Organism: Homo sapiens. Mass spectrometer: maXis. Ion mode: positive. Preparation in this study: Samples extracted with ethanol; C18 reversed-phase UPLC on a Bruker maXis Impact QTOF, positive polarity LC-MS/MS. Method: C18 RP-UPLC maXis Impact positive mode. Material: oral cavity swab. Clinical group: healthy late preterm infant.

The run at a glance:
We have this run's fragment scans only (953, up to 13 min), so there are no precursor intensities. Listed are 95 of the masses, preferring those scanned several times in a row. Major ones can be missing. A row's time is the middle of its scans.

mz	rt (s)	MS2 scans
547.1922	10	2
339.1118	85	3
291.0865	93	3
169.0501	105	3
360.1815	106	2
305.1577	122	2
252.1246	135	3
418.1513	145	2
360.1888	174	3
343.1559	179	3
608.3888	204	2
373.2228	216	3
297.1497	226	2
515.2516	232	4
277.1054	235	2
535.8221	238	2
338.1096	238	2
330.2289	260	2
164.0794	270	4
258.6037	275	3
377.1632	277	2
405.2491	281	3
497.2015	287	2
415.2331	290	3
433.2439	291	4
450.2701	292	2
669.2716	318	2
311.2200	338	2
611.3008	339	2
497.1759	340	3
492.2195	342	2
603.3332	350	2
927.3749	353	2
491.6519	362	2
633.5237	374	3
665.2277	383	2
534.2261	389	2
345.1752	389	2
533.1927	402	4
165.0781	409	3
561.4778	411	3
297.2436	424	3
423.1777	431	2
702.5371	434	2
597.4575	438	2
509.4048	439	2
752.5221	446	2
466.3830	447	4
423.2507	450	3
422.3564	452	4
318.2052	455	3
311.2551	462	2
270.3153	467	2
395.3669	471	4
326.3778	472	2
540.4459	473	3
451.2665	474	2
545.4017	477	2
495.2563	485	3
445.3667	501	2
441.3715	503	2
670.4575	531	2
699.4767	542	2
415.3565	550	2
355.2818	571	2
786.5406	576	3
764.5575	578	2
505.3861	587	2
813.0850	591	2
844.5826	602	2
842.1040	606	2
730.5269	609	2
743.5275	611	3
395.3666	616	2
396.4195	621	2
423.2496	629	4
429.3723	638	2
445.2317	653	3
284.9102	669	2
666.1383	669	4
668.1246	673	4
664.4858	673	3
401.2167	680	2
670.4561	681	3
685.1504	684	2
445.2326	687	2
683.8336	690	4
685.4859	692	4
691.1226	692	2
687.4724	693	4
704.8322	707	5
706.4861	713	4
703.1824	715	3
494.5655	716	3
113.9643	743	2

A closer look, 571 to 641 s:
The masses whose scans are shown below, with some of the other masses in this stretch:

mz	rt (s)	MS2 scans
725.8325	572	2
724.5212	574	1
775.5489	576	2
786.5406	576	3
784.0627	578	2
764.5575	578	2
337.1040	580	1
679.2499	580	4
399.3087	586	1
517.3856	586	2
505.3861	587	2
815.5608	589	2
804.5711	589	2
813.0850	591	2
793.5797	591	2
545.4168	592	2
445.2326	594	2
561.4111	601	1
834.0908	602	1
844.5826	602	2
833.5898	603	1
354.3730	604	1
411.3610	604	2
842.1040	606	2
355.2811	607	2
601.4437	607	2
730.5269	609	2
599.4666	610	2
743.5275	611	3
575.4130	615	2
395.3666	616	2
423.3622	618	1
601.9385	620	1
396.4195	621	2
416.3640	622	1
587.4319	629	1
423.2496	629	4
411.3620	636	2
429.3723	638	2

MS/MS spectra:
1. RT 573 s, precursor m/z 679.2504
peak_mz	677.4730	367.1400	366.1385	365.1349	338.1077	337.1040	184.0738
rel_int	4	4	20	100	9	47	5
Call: Tentative formulas, best first: C29H43O18+ 0.13. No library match.

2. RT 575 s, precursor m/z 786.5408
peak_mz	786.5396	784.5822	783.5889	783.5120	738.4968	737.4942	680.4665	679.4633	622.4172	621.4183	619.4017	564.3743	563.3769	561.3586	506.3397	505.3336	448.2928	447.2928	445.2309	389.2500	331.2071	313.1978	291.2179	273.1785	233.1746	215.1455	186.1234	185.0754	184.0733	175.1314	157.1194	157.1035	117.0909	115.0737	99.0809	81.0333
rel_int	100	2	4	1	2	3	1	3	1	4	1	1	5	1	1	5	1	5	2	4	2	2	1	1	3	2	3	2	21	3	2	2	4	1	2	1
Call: Best ion formula, uncertain: C44H78NNaO7P+. Another ion of the same compound would help confirm this. (p = 0.73).
Peak assignments:
- 786.5396 C44H78NNaO7P+ (precursor)
- 448.2928 C24H44NNaO3P+
- 445.2309 C20H39NaO7P+
- 233.1746 C12H25O4+
- 215.1455 C15H19O+
- 157.1035 C12H13+
- 117.0909 C6H13O2+
- 99.0809 C6H11O+

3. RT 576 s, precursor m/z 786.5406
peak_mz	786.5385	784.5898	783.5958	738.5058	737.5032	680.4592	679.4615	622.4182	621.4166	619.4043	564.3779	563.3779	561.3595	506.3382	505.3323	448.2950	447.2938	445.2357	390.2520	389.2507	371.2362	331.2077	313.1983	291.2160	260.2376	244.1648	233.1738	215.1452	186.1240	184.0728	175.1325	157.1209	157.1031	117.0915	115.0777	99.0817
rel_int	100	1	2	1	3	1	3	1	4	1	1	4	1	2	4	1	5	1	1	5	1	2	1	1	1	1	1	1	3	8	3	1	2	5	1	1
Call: Best ion formula, uncertain: C44H78NNaO7P+. Another ion of the same compound would help confirm this. (p = 0.78).
Peak assignments:
- 786.5385 C44H78NNaO7P+ (precursor)
- 233.1738 C12H25O4+
- 215.1452 C15H19O+
- 175.1325 C9H19O3+
- 157.1031 C12H13+
- 117.0915 C6H13O2+
- 115.0777 C6H11O2+
- 99.0817 C6H11O+

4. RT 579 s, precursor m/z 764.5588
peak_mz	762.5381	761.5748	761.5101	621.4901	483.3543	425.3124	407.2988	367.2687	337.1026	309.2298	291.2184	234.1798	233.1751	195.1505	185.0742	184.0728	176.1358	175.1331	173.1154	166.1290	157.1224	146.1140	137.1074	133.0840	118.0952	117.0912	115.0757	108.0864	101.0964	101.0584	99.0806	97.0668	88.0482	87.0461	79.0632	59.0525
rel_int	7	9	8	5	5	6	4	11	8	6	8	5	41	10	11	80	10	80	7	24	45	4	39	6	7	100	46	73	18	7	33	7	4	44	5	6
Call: Level 3: PC O-36:6 | C44H78NO7P | [M+H]+.
Peak assignments:
- 483.3543 C31H47O4+
- 233.1751 C12H25O4+
- 184.0728 C5H15NO4P+
- 175.1331 C9H19O3+
- 157.1224 C9H17O2+
- 117.0912 C6H13O2+
- 115.0757 C6H11O2+
- 101.0964 C6H13O+
- 101.0584 C5H9O2+
- 99.0806 C6H11O+
- 97.0668 C6H9O+
- 87.0461 C4H7O2+

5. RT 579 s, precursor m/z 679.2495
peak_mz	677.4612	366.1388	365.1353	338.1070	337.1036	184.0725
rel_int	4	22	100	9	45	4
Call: Tentative formulas, best first: C29H43O18+ 0.15. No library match.

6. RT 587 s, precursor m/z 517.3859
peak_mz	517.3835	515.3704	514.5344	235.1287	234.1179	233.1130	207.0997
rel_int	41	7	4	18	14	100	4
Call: Composition C30H54NaO5+; not identified further. A better scan would help confirm this.

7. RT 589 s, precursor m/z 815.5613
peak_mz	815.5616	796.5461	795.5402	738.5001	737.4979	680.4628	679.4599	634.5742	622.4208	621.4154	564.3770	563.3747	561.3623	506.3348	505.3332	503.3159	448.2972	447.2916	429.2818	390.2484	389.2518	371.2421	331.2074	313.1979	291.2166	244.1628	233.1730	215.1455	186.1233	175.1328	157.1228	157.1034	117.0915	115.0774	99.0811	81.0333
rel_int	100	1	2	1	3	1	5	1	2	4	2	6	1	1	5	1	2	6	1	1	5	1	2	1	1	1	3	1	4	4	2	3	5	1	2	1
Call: Best ion formula, uncertain: C46H81NaO8P+. Another ion of the same compound would help confirm this. (p = 0.73).
Peak assignments:
- 815.5616 C46H81NaO8P+ (precursor)
- 561.3623 C29H54O8P+
- 291.2166 C15H31O5+
- 215.1455 C15H19O+
- 175.1328 C9H19O3+
- 157.1228 C9H17O2+
- 157.1034 C12H13+
- 117.0915 C6H13O2+
- 115.0774 C6H11O2+
- 99.0811 C6H11O+

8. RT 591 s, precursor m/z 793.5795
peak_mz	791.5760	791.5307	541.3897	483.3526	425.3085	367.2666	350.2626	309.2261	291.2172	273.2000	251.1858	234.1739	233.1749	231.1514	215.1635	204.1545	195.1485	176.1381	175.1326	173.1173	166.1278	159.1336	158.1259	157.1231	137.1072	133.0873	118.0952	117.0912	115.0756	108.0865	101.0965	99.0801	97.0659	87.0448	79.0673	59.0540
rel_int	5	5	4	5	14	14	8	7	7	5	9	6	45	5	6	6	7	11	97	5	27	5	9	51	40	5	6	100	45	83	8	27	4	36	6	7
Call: Best ion formula, uncertain: C46H82O8P+. Another ion of the same compound would help confirm this. (p = 0.66).
Peak assignments:
- 291.2172 C15H31O5+
- 251.1858 C12H27O5+
- 233.1749 C12H25O4+
- 215.1635 C12H23O3+
- 175.1326 C9H19O3+
- 173.1173 C9H17O3+
- 157.1231 C9H17O2+
- 117.0912 C6H13O2+
- 115.0756 C6H11O2+
- 101.0965 C6H13O+
- 99.0801 C6H11O+
- 97.0659 C6H9O+
- 87.0448 C4H7O2+

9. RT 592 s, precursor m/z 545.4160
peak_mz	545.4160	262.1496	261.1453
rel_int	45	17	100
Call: Likely formula C32H58O5 ([M+Na]+, ion C32H58NaO5+). (p = 0.88).
Possible structures for C32H58O5 [M+Na]+ (probability):
- CCCCCCCCCCCCCCCCCC(=O)OC1CCC(C)C23OC(C)C(CC(O)C12C)C3O (in silico) (0.04)
- CCCCCCCCCCCCCCCCCC(=O)OC1CCC(O)C2CC(=O)OC(C)CCCCC12 (in silico) (0.03)
- CCCCCCCCCCCCCCCCCOC1OC2OC3(C)CCC4C(C)CCC(C1C)C24OO3 (in silico) (0.03)
- other (0.90)
Peak assignments:
- 545.4160 C32H58NaO5+ (precursor)
- 261.1453 C14H22NaO3+

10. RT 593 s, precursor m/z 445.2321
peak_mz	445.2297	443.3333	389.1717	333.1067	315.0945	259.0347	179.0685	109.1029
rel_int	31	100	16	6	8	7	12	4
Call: Best ion formula, uncertain: C20H39NaO7P+. Some main peaks are unassigned, so the spectrum may be mixed.

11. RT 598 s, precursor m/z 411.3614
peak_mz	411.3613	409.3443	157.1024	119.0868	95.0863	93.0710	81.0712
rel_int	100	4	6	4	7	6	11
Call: Likely formula C29H46O ([M+H]+, ion C29H47O+). (p = 0.70). Class: Steroids and steroid derivatives.
Possible structures for C29H46O [M+H]+ (probability):
- 4,4-Dimethylcholesta-8,14,24-trienol, CC(C)=CCCC(C)C1CC=C2C3=C(CCC21C)C1(C)CCC(O)C(C)(C)C1CC3 (0.47)
- Stigmasta-3,5-dien-7-one, CCC(CCC(C)C1CCC2C3C(=O)C=C4C=CCCC4(C)C3CCC12C)C(C)C (0.06)
- other (0.47)
Peak assignments:
- 411.3613 C29H47O+ (precursor)
- 157.1024 C12H13+
- 119.0868 C9H11+
- 95.0863 C7H11+
- 93.0710 C7H9+
- 81.0712 C6H9+

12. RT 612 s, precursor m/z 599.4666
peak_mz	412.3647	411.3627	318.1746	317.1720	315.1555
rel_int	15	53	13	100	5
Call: Best ion formula, uncertain: C36H64NaO5+. A better scan would help confirm this. (p = 0.76).
Peak assignments:
- 317.1720 C17H26NaO4+
- 315.1555 C17H24NaO4+

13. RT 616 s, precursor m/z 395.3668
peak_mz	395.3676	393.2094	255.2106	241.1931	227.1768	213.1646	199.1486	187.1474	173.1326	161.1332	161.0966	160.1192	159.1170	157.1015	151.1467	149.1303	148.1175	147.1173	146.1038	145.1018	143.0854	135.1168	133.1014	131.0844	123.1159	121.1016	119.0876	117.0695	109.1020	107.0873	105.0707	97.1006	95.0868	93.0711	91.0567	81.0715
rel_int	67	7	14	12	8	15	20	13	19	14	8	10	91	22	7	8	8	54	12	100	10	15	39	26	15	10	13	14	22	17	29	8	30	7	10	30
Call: Best ion formula, uncertain: C29H47+. (p = 0.88). Class: Steroids and steroid derivatives.
Possible structures (probability):
- Ikshusterol, CCC(CCC(C)C1CCC2C3C(O)C=C4CC(O)CCC4(C)C3CCC12C)C(C)C as [M+H-2H2O]+ (0.19)
- Stigmast-4-ene-3,6-diol, CCC(CCC(C)C1CCC2C3CC(O)C4=CC(O)CCC4(C)C3CCC12C)C(C)C as [M+H-2H2O]+ (0.04)
- CCC(CCC(C)C1CCC2C3C=CC4=CC=CCC4(C)C3CCC12C)C(C)C as [M+H]+ (0.04)
- other (0.73)
Peak assignments:
- 395.3676 C29H47+ (precursor)
- 255.2106 C19H27+
- 213.1646 C16H21+
- 199.1486 C15H19+
- 187.1474 C14H19+
- 173.1326 C13H17+
- 161.1332 C12H17+
- 159.1170 C12H15+
- 157.1015 C12H13+
- 147.1173 C11H15+
- 145.1018 C11H13+
- 143.0854 C11H11+
- 135.1168 C10H15+
- 133.1014 C10H13+
- 131.0844 C10H11+
- 123.1159 C9H15+
- 121.1016 C9H13+
- 119.0876 C9H11+
- 117.0695 C9H9+
- 109.1020 C8H13+
- 107.0873 C8H11+
- 105.0707 C8H9+
- 97.1006 C7H13+
- 95.0868 C7H11+
- 93.0711 C7H9+
- 81.0715 C6H9+

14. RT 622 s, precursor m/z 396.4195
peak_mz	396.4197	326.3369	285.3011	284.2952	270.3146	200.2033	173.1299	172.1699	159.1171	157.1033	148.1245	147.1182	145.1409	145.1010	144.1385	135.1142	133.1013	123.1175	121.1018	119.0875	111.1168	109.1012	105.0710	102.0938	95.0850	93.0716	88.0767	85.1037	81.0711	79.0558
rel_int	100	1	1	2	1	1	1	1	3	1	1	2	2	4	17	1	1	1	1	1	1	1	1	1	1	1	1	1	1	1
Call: Likely formula C26H53NO ([M+H]+, ion C26H54NO+). (p = 0.70).
Possible structures for C26H53NO [M+H]+ (probability):
- 16-methyl-N-octylheptadecanamide, CCCCCCCCNC(=O)CCCCCCCCCCCCCCC(C)C (0.09)
- N-octadecyloctanamide, CCCCCCCCCCCCCCCCCCNC(=O)CCCCCCC (0.04)
- other (0.87)
Peak assignments:
- 396.4197 C26H54NO+ (precursor)
- 284.2952 C18H38NO+
- 270.3146 C18H40N+
- 200.2033 C12H26NO+
- 172.1699 C10H22NO+
- 144.1385 C8H18NO+
- 123.1175 C9H15+
- 111.1168 C8H15+
- 109.1012 C8H13+
- 95.0850 C7H11+
- 93.0716 C7H9+
- 88.0767 C4H10NO+
- 81.0711 C6H9+
- 79.0558 C6H7+

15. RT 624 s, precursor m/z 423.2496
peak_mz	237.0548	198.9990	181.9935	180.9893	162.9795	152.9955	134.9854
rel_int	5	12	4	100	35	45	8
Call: [M+H]+ of C20H39O7P; best candidate, uncertain: dibutyl 2-dibutoxyphosphorylbutanedioate, CCCCOC(=O)CC(C(=O)OCCCC)P(=O)(OCCCC)OCCCC. (p = 0.64). Class: Organic phosphonic acids and derivatives.
Possible structures for C20H39O7P [M+H]+ (probability):
- dibutyl 2-dibutoxyphosphorylbutanedioate, CCCCOC(=O)CC(C(=O)OCCCC)P(=O)(OCCCC)OCCCC (0.64)
- other (0.36)
Peak assignments:
- 237.0548 C8H14O6P+
- 198.9990 C4H8O7P+
- 180.9893 C4H6O6P+
- 162.9795 C4H4O5P+
- 152.9955 C3H6O5P+
- 134.9854 C3H4O4P+

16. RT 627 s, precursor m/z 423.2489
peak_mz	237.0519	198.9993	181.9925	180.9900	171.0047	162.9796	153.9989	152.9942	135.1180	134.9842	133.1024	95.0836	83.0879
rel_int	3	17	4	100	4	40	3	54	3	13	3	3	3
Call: [M+H]+ of C20H39O7P; best candidate, uncertain: dibutyl 2-dibutoxyphosphorylbutanedioate, CCCCOC(=O)CC(C(=O)OCCCC)P(=O)(OCCCC)OCCCC. (p = 0.63). Class: Organic phosphonic acids and derivatives.
Possible structures for C20H39O7P [M+H]+ (probability):
- dibutyl 2-dibutoxyphosphorylbutanedioate, CCCCOC(=O)CC(C(=O)OCCCC)P(=O)(OCCCC)OCCCC (0.63)
- other (0.37)
Peak assignments:
- 198.9993 C4H8O7P+
- 180.9900 C4H6O6P+
- 171.0047 C3H8O6P+
- 162.9796 C4H4O5P+
- 152.9942 C3H6O5P+
- 134.9842 C3H4O4P+

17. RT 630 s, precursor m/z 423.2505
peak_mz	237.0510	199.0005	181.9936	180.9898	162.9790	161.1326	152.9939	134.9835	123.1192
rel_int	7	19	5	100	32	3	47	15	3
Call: Likely formula C20H39O7P ([M+H]+, ion C20H40O7P+). A better scan would help confirm this. (p = 0.80).
Possible structures for C20H39O7P [M+H]+ (probability):
- dibutyl 2-dibutoxyphosphorylbutanedioate, CCCCOC(=O)CC(C(=O)OCCCC)P(=O)(OCCCC)OCCCC (0.26)
- (1,4-dioctoxy-1,4-dioxobutan-2-yl)phosphonic acid, CCCCCCCCOC(=O)CC(C(=O)OCCCCCCCC)P(=O)(O)O (0.10)
- other (0.64)
Peak assignments:
- 237.0510 C8H14O6P+
- 199.0005 C4H8O7P+
- 180.9898 C4H6O6P+
- 162.9790 C4H4O5P+
- 152.9939 C3H6O5P+
- 134.9835 C3H4O4P+

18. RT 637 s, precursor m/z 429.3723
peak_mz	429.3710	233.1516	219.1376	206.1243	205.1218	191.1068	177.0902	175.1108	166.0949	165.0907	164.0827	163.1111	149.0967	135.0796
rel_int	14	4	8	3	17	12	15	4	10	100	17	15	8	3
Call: Likely formula C29H48O2 ([M+H]+, ion C29H49O2+). (p = 0.74). Class: Prenol lipids.
Peak assignments:
- 429.3710 C29H49O2+ (precursor)
- 219.1376 C14H19O2+
- 205.1218 C13H17O2+
- 191.1068 C12H15O2+
- 177.0902 C11H13O2+
- 175.1108 C12H15O+
- 165.0907 C10H13O2+
- 163.1111 C11H15O+
- 149.0967 C10H13O+

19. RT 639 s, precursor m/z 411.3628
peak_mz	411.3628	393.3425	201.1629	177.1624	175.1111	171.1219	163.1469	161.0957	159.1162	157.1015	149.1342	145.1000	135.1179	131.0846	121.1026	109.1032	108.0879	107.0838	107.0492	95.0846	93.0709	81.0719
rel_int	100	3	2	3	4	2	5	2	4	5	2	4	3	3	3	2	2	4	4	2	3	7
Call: Best ion formula, uncertain: C29H47O+. (p = 0.74). Class: Steroids and steroid derivatives.
Possible structures (probability):
- 1alpha-Hydroxyvitamin D5, C=C1C(=CC=C2CCCC3(C)C2CCC3C(C)CCC(CC)C(C)C)CC(O)CC1O as [M+H-H2O]+ (0.10)
- C=C(CCC(C)C1CC1C)C1CCC2C3CC=C4CC(O)CCC4(C)C3CCC12C as [M+H]+ (0.05)
- CC1=C(C(C)C)C1CC(C)C1CCC2C3CC=C4CC(O)CCC4(C)C3CCC12C as [M+H]+ (0.04)
- Calysterol, CC(C)C1=C(CC(C)C2CCC3C4CC=C5CC(O)CCC5(C)C4CCC23C)C1C as [M+H]+ (0.03)
- other (0.78)
Peak assignments:
- 411.3628 C29H47O+ (precursor)
- 201.1629 C15H21+
- 175.1111 C12H15O+
- 161.0957 C11H13O+
- 159.1162 C12H15+
- 157.1015 C12H13+
- 149.1342 C11H17+
- 135.1179 C10H15+
- 131.0846 C10H11+
- 121.1026 C9H13+
- 109.1032 C8H13+
- 107.0492 C7H7O+
- 95.0846 C7H11+
- 93.0709 C7H9+
- 81.0719 C6H9+

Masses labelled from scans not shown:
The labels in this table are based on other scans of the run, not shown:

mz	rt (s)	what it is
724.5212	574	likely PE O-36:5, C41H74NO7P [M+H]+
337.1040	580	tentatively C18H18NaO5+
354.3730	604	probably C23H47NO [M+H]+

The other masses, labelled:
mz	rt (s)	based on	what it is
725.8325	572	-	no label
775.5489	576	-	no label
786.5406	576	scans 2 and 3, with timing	probably [M+Na]+ of the molecule that gives 764.5575 (PC O-36:6)
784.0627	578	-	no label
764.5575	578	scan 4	PC O-36:6, C44H78NO7P [M+H]+
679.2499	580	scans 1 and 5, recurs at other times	no label (perhaps background, or a peak's tail)
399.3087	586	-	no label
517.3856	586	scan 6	probably C30H54NaO5+
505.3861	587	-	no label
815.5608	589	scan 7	tentatively C46H81NaO8P+
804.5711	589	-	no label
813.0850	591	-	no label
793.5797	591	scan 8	tentatively C46H82O8P+
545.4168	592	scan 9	probably C32H58O5 [M+Na]+
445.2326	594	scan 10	tentatively C20H39NaO7P+ (the spectrum may be mixed)
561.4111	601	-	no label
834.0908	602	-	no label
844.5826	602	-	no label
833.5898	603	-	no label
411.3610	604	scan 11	probably C29H46O [M+H]+
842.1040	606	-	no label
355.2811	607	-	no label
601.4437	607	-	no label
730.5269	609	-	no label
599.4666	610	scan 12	tentatively C36H64NaO5+
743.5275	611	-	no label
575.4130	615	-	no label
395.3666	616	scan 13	tentatively C29H47+
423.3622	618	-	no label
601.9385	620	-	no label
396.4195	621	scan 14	probably C26H53NO [M+H]+
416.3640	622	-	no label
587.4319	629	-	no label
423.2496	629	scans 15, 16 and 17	tentatively dibutyl 2-dibutoxyphosphorylbutanedioate, C20H39O7P [M+H]+, usually a lab contaminant
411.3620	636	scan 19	tentatively C29H47O+
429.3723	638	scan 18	probably C29H48O2 [M+H]+

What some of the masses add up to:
- At 578 s, 2 masses probably come from one molecule, PC O-36:6 (C44H78NO7P): 764.5575 [M+H]+ and 786.5406 [M+Na]+.